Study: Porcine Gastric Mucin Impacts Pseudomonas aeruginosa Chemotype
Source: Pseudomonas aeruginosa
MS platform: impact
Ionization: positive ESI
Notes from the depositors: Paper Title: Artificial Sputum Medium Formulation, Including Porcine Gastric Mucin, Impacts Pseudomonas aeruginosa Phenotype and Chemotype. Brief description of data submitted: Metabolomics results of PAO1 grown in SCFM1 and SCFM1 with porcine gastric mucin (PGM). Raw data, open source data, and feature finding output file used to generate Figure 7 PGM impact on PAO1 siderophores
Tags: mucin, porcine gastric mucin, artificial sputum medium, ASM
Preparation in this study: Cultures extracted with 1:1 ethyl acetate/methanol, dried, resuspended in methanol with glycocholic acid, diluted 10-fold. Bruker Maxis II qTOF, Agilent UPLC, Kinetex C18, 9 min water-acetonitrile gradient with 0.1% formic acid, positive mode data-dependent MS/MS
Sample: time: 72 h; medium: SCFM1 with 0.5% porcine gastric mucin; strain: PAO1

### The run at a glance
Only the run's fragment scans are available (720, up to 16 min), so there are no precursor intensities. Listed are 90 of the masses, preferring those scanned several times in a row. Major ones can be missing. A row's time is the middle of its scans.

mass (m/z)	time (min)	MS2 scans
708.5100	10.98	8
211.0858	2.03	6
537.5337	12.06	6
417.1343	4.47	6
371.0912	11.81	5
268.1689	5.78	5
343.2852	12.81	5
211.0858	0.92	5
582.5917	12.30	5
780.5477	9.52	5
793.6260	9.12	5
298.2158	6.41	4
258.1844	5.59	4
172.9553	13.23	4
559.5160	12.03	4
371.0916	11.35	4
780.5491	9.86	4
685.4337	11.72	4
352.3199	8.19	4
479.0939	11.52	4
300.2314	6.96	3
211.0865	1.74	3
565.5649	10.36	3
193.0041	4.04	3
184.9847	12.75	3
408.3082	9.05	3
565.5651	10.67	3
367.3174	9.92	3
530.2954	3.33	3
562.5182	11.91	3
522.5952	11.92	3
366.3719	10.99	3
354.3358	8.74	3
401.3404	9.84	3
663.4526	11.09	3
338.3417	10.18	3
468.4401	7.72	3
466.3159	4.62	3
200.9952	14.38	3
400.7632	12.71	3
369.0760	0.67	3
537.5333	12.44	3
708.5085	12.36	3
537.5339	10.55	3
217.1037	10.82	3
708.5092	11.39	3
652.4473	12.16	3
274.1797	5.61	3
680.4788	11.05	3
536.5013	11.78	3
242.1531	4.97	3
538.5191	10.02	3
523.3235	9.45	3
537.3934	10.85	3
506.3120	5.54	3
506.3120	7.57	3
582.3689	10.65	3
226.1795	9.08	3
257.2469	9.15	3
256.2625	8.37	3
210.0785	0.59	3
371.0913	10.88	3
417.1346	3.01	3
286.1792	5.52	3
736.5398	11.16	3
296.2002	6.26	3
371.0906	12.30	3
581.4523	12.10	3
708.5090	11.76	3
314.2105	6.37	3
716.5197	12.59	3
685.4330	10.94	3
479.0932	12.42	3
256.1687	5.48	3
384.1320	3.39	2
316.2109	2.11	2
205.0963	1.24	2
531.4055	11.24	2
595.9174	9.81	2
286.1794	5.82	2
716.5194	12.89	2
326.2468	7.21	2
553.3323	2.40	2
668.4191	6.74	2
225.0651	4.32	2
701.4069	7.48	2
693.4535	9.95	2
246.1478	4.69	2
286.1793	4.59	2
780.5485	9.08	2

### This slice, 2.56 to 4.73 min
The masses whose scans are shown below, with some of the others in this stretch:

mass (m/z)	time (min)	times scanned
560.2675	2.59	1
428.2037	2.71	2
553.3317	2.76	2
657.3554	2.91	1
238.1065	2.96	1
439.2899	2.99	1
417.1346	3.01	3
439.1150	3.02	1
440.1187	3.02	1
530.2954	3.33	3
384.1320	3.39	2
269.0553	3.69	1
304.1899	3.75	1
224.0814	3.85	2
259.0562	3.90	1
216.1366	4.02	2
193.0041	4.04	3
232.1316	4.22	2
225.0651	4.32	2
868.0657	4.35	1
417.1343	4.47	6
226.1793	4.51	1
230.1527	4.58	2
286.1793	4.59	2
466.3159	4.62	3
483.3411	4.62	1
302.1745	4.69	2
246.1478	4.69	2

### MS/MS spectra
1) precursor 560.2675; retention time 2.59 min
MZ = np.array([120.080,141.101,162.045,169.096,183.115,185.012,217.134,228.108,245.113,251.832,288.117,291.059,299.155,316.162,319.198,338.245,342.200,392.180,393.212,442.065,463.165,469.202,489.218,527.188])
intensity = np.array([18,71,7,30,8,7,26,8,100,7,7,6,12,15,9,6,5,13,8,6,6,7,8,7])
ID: Likely CC(N)C(=O)N1CCCC1C(=O)NC(Cc1ccccc1)C(=O)N1CCCC1C(=O)NC(CCC(=O)O)C(=O)O or a close isomer (C27H37N5O8, [M+H]+).
Fragment ions:
  m/z 489.218 C25H33N2O8+ (C2H5N3 lost)
  m/z 393.212 C19H29N4O5+ (C8H9NO3 lost)
  m/z 392.180 C19H26N3O6+ (C8H12N2O2 lost)
  m/z 342.200 C16H28N3O5+
  m/z 316.162 C17H22N3O3+
  m/z 299.155 C9H23N4O7+
  m/z 291.059 C13H11N2O6+
  m/z 288.117 C11H18N3O6+
  m/z 245.113 C10H17N2O5+
  m/z 183.115 C14H15+
  m/z 169.096 C8H13N2O2+
  m/z 141.101 C7H13N2O+
  m/z 120.080 C8H10N+

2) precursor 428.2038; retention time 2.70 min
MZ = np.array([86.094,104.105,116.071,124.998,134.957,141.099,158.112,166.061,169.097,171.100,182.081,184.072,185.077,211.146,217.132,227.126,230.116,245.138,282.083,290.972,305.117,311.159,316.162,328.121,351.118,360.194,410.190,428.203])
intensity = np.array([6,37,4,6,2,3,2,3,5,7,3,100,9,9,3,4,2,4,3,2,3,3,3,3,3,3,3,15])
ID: Likely the lipid LPC 9:1;O2 (C17H34NO9P, [M+H]+).
Fragment ions:
  m/z 428.203 C17H35NO9P+ (precursor)
  m/z 245.138 C12H21O5+ (C5H14NO4P lost)
  m/z 211.146 C16H19+
  m/z 184.072 C5H15NO4P+
  m/z 171.100 C9H15O3+
  m/z 169.097 C6H18O3P+

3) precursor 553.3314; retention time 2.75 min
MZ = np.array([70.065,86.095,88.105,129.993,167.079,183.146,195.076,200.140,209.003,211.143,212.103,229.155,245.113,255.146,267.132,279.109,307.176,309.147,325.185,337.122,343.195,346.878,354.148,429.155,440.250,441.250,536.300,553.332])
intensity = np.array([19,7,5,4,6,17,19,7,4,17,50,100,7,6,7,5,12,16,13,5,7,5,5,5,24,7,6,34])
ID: Likely formula C26H44N6O7 ([M+H]+, ion C26H45N6O7+). Likely class: Peptidomimetics.
Fragment ions:
  m/z 553.332 C26H45N6O7+ (precursor)
  m/z 441.250 C24H33N4O4+
  m/z 343.195 C15H27N4O5+
  m/z 337.122 C13H17N6O5+
  m/z 325.185 C15H25N4O4+
  m/z 267.132 C13H19N2O4+
  m/z 229.155 C11H21N2O3+
  m/z 211.143 C11H19N2O2+
  m/z 195.076 C9H11N2O3+
  m/z 86.095 C5H12N+
  m/z 70.065 C4H8N+

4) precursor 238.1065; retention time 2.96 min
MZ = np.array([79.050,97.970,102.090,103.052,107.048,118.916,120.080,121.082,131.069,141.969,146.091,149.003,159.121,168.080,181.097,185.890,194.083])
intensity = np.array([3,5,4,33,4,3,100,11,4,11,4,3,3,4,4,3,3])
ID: Likely formula C12H15NO4 ([M+H]+, ion C12H16NO4+). Likely class: Carboxylic acids and derivatives. This scan alone may not settle the call.
Candidates for C12H15NO4 [M+H]+, with the chance of each:
  N-lactoyl-phenylalanine, CC(O)C(=O)NC(Cc1ccccc1)C(=O)O, p=0.06
  2-[(2S)-2-amino-3-phenylpropanoyl]oxypropanoic acid, CC(OC(=O)C(N)Cc1ccccc1)C(=O)O, p=0.04
  none of these, p=0.90
Fragment ions:
  m/z 120.080 C8H10N+ (C4H6O4 lost)
  m/z 102.090 C5H12NO+ (C7H4O3 lost)

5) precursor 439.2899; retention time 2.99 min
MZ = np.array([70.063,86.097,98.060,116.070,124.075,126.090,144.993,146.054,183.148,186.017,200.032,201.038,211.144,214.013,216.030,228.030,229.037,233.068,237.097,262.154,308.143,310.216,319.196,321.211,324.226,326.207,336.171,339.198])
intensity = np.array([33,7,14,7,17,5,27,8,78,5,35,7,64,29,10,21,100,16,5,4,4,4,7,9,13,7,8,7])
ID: Likely formula C22H38N4O5 ([M+H]+, ion C22H39N4O5+).
Fragment ions:
  m/z 324.226 C17H30N3O3+ (C5H9NO2 lost)
  m/z 321.211 C13H29N4O5+ (C9H10 lost)
  m/z 319.196 C13H27N4O5+ (C9H12 lost)
  m/z 310.216 C21H28NO+
  m/z 237.097 C10H13N4O3+
  m/z 233.068 C12H11NO4+•
  m/z 211.144 C11H19N2O2+
  m/z 183.148 C10H19N2O+
  m/z 126.090 C7H12NO+
  m/z 124.075 C7H10NO+
  m/z 116.070 C5H10NO2+
  m/z 98.060 C5H8NO+
  m/z 86.097 C5H12N+

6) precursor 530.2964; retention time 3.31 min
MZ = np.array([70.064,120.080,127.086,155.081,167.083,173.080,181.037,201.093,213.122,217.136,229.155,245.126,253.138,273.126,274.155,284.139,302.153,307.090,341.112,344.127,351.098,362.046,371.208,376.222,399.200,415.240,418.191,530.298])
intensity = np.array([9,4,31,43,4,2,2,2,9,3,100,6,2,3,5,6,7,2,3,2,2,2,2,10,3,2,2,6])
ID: Likely formula C27H39N5O6 ([M+H]+, ion C27H40N5O6+). Likely class: Polypeptides.
Candidates for C27H39N5O6 [M+H]+, with the chance of each:
  CCC(C)C(NC(=O)C1CCCN1C(=O)C(Cc1ccccc1)NC(=O)C1CCCN1C(=O)CN)C(=O)O, p=0.49
  CC(C)CC(NC(=O)C1CCCN1C(=O)C(Cc1ccccc1)NC(=O)C1CCCN1C(=O)CN)C(=O)O, p=0.21
  none of these, p=0.30
Fragment ions:
  m/z 530.298 C27H40N5O6+ (precursor)
  m/z 376.222 C20H30N3O4+ (C7H10N2O2 lost)
  m/z 274.155 C15H20N3O2+
  m/z 245.126 C14H17N2O2+
  m/z 229.155 C11H21N2O3+
  m/z 213.122 C10H17N2O3+
  m/z 155.081 C7H11N2O2+
  m/z 127.086 C6H11N2O+
  m/z 120.080 C8H10N+

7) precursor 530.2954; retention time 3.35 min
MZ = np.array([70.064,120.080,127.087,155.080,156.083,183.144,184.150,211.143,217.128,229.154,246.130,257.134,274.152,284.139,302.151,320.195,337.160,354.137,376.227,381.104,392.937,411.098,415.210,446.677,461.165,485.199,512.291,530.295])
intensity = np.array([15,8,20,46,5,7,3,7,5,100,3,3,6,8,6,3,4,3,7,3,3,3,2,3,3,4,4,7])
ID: Likely formula C27H39N5O6 ([M+H]+, ion C27H40N5O6+). Likely class: Polypeptides.
Candidates for C27H39N5O6 [M+H]+, with the chance of each:
  CCC(C)C(NC(=O)C1CCCN1C(=O)C(Cc1ccccc1)NC(=O)C1CCCN1C(=O)CN)C(=O)O, p=0.49
  CC(C)CC(NC(=O)C1CCCN1C(=O)C(Cc1ccccc1)NC(=O)C1CCCN1C(=O)CN)C(=O)O, p=0.21
  none of these, p=0.30
Fragment ions:
  m/z 530.295 C27H40N5O6+ (precursor)
  m/z 376.227 C25H30NO2+ (C2H10N4O4 lost)
  m/z 284.139 C16H18N3O2+
  m/z 229.154 C11H21N2O3+
  m/z 217.128 C8H17N4O3+
  m/z 211.143 C11H19N2O2+
  m/z 155.080 C7H11N2O2+
  m/z 127.087 C6H11N2O+
  m/z 120.080 C8H10N+
  m/z 70.064 C4H8N+

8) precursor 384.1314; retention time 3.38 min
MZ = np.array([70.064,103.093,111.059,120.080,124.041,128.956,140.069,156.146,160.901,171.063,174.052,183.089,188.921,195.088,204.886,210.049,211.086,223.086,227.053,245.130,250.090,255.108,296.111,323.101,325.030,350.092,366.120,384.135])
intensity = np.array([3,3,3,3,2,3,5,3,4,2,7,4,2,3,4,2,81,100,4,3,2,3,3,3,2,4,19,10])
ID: Neutral losses: H2O to 366.120.

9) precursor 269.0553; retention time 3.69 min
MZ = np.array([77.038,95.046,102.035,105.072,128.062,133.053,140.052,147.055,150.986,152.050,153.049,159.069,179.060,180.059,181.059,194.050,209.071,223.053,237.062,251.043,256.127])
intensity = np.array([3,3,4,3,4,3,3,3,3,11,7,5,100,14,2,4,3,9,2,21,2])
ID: Likely Phenazine-1,6-dicarboxylic acid, O=C(O)c1cccc2nc3c(C(=O)O)cccc3nc12 or a close isomer (C14H8N2O4, [M+H]+). Likely class: Diazanaphthalenes.
Candidates for C14H8N2O4 [M+H]+, with the chance of each:
  Phenazine-1,6-dicarboxylic acid, O=C(O)c1cccc2nc3c(C(=O)O)cccc3nc12, p=0.50
  phenazine-1,9-dicarboxylic acid, O=C(O)c1cccc2nc3cccc(C(=O)O)c3nc12, p=0.04
  none of these, p=0.46
Fragment ions:
  m/z 179.060 C12H7N2+ (C2H2O4 lost)
  m/z 152.050 C11H6N+ (C3H3NO4 lost)

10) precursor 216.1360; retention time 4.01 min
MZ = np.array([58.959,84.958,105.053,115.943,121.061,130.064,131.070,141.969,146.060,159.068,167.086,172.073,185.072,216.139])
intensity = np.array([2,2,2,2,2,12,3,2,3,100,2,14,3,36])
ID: Tentatively Pseudane V, CCCCCc1cc(=O)c2ccccc2[nH]1 (C14H17NO, [M+H]+). Likely class: Quinolines and derivatives.
Candidates for C14H17NO [M+H]+, with the chance of each:
  Pseudane V, CCCCCc1cc(=O)c2ccccc2[nH]1, p=0.53
  2-isopentylquinoline-4-one, CC(C)CCc1cc(=O)c2ccccc2[nH]1, p=0.10
  none of these, p=0.37
Fragment ions:
  m/z 216.139 C14H18NO+ (precursor)
  m/z 159.068 C10H9NO+•
  m/z 130.064 C9H8N+ (C5H10O lost)

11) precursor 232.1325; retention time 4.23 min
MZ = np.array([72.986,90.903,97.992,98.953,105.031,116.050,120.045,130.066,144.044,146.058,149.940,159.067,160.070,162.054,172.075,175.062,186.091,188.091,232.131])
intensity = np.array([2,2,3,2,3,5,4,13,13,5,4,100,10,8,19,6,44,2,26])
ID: Tentatively 1-hydroxy-2-pentylquinolin-4-one, CCCCCc1cc(=O)c2ccccc2n1O (C14H17NO2, [M+H]+). Likely class: Quinolines and derivatives.
Candidates for C14H17NO2 [M+H]+, with the chance of each:
  1-hydroxy-2-pentylquinolin-4-one, CCCCCc1cc(=O)c2ccccc2n1O, p=0.57
  none of these, p=0.43
Fragment ions:
  m/z 232.131 C14H18NO2+ (precursor)
  m/z 186.091 C12H12NO+ (C2H6O lost)
  m/z 172.075 C11H10NO+ (C3H8O lost)
  m/z 162.054 C9H8NO2+ (C5H10 lost)
  m/z 159.067 C10H9NO+•
  m/z 146.058 C9H8NO+ (C5H10O lost)
  m/z 144.044 C9H6NO+ (C5H12O lost)
  m/z 116.050 C8H6N+ (C6H12O2 lost)

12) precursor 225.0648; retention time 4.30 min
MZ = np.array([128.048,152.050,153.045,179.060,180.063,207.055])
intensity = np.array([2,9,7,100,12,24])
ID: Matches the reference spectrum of phenazine-1-carboxylic acid. Formula C13H8N2O2, ion [M+H]+, structure O=C(O)c1cccc2nc3ccccc3nc12. (Organoheterocyclic compounds / Diazanaphthalenes).
Fragment ions:
  m/z 207.055 C13H7N2O+ (H2O lost)
  m/z 179.060 C12H7N2+ (CH2O2 lost)
  m/z 152.050 C11H6N+ (C2H3NO2 lost)
  m/z 128.048 C9H6N+ (C4H3NO2 lost)

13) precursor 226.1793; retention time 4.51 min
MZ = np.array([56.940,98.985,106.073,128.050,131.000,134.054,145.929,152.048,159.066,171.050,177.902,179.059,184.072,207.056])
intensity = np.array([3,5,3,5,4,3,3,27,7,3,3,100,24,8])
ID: Best ion formula, uncertain: C13H24NO2+. Another ion of the same compound would help confirm this. Some main peaks are unassigned, so the spectrum may be mixed.

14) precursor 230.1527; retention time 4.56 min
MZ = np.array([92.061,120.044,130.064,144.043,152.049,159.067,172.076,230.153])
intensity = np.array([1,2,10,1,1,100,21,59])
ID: Likely formula C15H19NO ([M+H]+, ion C15H20NO+). Likely class: Quinolines and derivatives.
Candidates for C15H19NO [M+H]+, with the chance of each:
  2-hexyl-1H-quinolin-4-one, CCCCCCc1cc(=O)c2ccccc2[nH]1 (in silico), p=0.19
  2-(2,3-dimethylbutyl)quinoline-4-one, CC(C)C(C)Cc1cc(=O)c2ccccc2[nH]1, p=0.07
  none of these, p=0.74
Fragment ions:
  m/z 230.153 C15H20NO+ (precursor)
  m/z 172.076 C11H10NO+ (C4H10 lost)
  m/z 159.067 C10H9NO+•
  m/z 130.064 C9H8N+ (C6H12O lost)

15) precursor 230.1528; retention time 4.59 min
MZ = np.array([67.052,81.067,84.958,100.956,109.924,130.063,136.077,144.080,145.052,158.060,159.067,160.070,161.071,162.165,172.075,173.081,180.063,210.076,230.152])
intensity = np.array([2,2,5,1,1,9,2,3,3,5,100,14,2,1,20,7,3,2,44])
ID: Best ion formula, uncertain: C15H20NO+. This spectrum alone may not be enough to confirm it.
Candidates for C15H19NO [M+H]+, with the chance of each:
  2-hexyl-1H-quinolin-4-one, CCCCCCc1cc(=O)c2ccccc2[nH]1 (in silico), p=0.12
  2-(2,3-dimethylbutyl)quinoline-4-one, CC(C)C(C)Cc1cc(=O)c2ccccc2[nH]1, p=0.04
  none of these, p=0.84
Fragment ions:
  m/z 230.152 C15H20NO+ (precursor)
  m/z 172.075 C11H10NO+ (C4H10 lost)
  m/z 159.067 C10H9NO+•
  m/z 158.060 C10H8NO+ (C5H12 lost)

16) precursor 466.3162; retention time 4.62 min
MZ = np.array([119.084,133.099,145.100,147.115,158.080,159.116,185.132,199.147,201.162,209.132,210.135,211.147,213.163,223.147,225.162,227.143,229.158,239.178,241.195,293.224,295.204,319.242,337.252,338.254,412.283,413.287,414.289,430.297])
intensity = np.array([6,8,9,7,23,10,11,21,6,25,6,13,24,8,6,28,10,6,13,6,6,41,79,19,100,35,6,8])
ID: C26H43NO6, [M+H]+: glycocholic acid or an isomer (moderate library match). CC(CCC(=O)NCC(=O)O)C1CCC2C3C(O)CC4CC(O)CCC4(C)C3CC(O)C12C The isomer glycohyocholic acid (CC(CCC(=O)NCC(=O)O)C1CCC2C3C(O)C(O)C4CC(O)CCC4(C)C3CCC12C) fits about as well. Class: Steroids and steroid derivatives.
Fragment ions:
  m/z 412.283 C26H38NO3+ (3 H2O lost)
  m/z 337.252 C24H33O+
  m/z 319.242 C24H31+
  m/z 241.195 C18H25+
  m/z 239.178 C18H23+
  m/z 229.158 C16H21O+
  m/z 227.143 C16H19O+
  m/z 225.162 C17H21+
  m/z 223.147 C17H19+
  m/z 213.163 C16H21+
  m/z 211.147 C16H19+
  m/z 209.132 C16H17+
  m/z 201.162 C15H21+
  m/z 199.147 C15H19+
  m/z 185.132 C14H17+
  m/z 159.116 C12H15+
  m/z 158.080 C7H12NO3+
  m/z 145.100 C11H13+

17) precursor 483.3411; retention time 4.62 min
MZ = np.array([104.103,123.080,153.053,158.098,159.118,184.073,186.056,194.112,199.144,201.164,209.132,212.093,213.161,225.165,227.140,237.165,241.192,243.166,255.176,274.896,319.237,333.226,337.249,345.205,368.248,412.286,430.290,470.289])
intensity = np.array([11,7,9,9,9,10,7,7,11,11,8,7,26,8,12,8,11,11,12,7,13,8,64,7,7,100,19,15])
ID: Elutes with scan 16, and the two masses fit one molecule, C26H43NO6, as [M+H]+ there and [M+NH4]+ here. That would make the ion C26H47N2O6+.

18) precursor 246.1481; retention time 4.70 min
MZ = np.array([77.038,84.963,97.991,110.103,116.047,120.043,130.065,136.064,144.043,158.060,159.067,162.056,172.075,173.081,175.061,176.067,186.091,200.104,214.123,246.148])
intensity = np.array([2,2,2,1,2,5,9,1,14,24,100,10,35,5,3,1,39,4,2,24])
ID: Likely formula C15H19NO2 ([M+H]+, ion C15H20NO2+). Likely class: Quinolines and derivatives.
Candidates for C15H19NO2 [M+H]+, with the chance of each:
  2-hexyl-1-hydroxyquinolin-4-one, CCCCCCc1cc(=O)c2ccccc2n1O, p=0.47
  none of these, p=0.53
Fragment ions:
  m/z 246.148 C15H20NO2+ (precursor)
  m/z 186.091 C12H12NO+ (C3H8O lost)
  m/z 172.075 C11H10NO+ (C4H10O lost)
  m/z 159.067 C10H9NO+•
  m/z 158.060 C10H8NO+ (C5H12O lost)
  m/z 144.043 C9H6NO+ (C6H14O lost)
  m/z 130.065 C9H8N+ (C6H12O2 lost)
  m/z 120.043 C7H6NO+ (C8H14O lost)

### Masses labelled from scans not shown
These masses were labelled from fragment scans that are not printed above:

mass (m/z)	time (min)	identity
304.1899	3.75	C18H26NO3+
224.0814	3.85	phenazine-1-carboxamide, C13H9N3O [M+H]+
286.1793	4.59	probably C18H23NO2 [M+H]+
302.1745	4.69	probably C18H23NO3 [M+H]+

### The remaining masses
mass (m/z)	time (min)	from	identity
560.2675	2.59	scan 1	likely CC(N)C(=O)N1CCCC1C(=O)NC(Cc1ccccc1)C(=O)N1CCCC1C(=O)NC(CCC(=O)O)C(=O)O or an isomer, C27H37N5O8 [M+H]+
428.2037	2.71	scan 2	likely LPC 9:1;O2, C17H34NO9P [M+H]+
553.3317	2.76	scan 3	probably C26H44N6O7 [M+H]+
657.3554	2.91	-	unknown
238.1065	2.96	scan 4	probably C12H15NO4 [M+H]+
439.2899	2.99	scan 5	probably C22H38N4O5 [M+H]+
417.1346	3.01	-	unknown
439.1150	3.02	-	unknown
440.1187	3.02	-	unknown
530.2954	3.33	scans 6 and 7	probably C27H39N5O6 [M+H]+
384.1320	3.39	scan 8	unknown
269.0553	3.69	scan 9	likely Phenazine-1,6-dicarboxylic acid or an isomer, C14H8N2O4 [M+H]+
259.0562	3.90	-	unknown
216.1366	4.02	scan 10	tentatively Pseudane V, C14H17NO [M+H]+
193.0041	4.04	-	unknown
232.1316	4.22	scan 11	tentatively 1-hydroxy-2-pentylquinolin-4-one, C14H17NO2 [M+H]+
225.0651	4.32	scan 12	putatively phenazine-1-carboxylic acid, C13H8N2O2 [M+H]+
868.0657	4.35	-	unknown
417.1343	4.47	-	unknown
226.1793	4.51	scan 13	tentatively C13H24NO2+ (the spectrum may be mixed)
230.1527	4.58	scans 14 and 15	probably C15H19NO [M+H]+
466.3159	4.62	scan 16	tentatively glycocholic acid or an isomer, C26H43NO6 [M+H]+
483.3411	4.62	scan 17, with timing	probably [M+NH4]+ of the molecule that gives 466.3159 (tentatively glycocholic acid or an isomer)
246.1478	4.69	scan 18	probably C15H19NO2 [M+H]+

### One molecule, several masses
- At 4.62 min, 2 masses probably come from one molecule, tentatively glycocholic acid or an isomer (C26H43NO6): 466.3159 [M+H]+ and 483.3411 [M+NH4]+.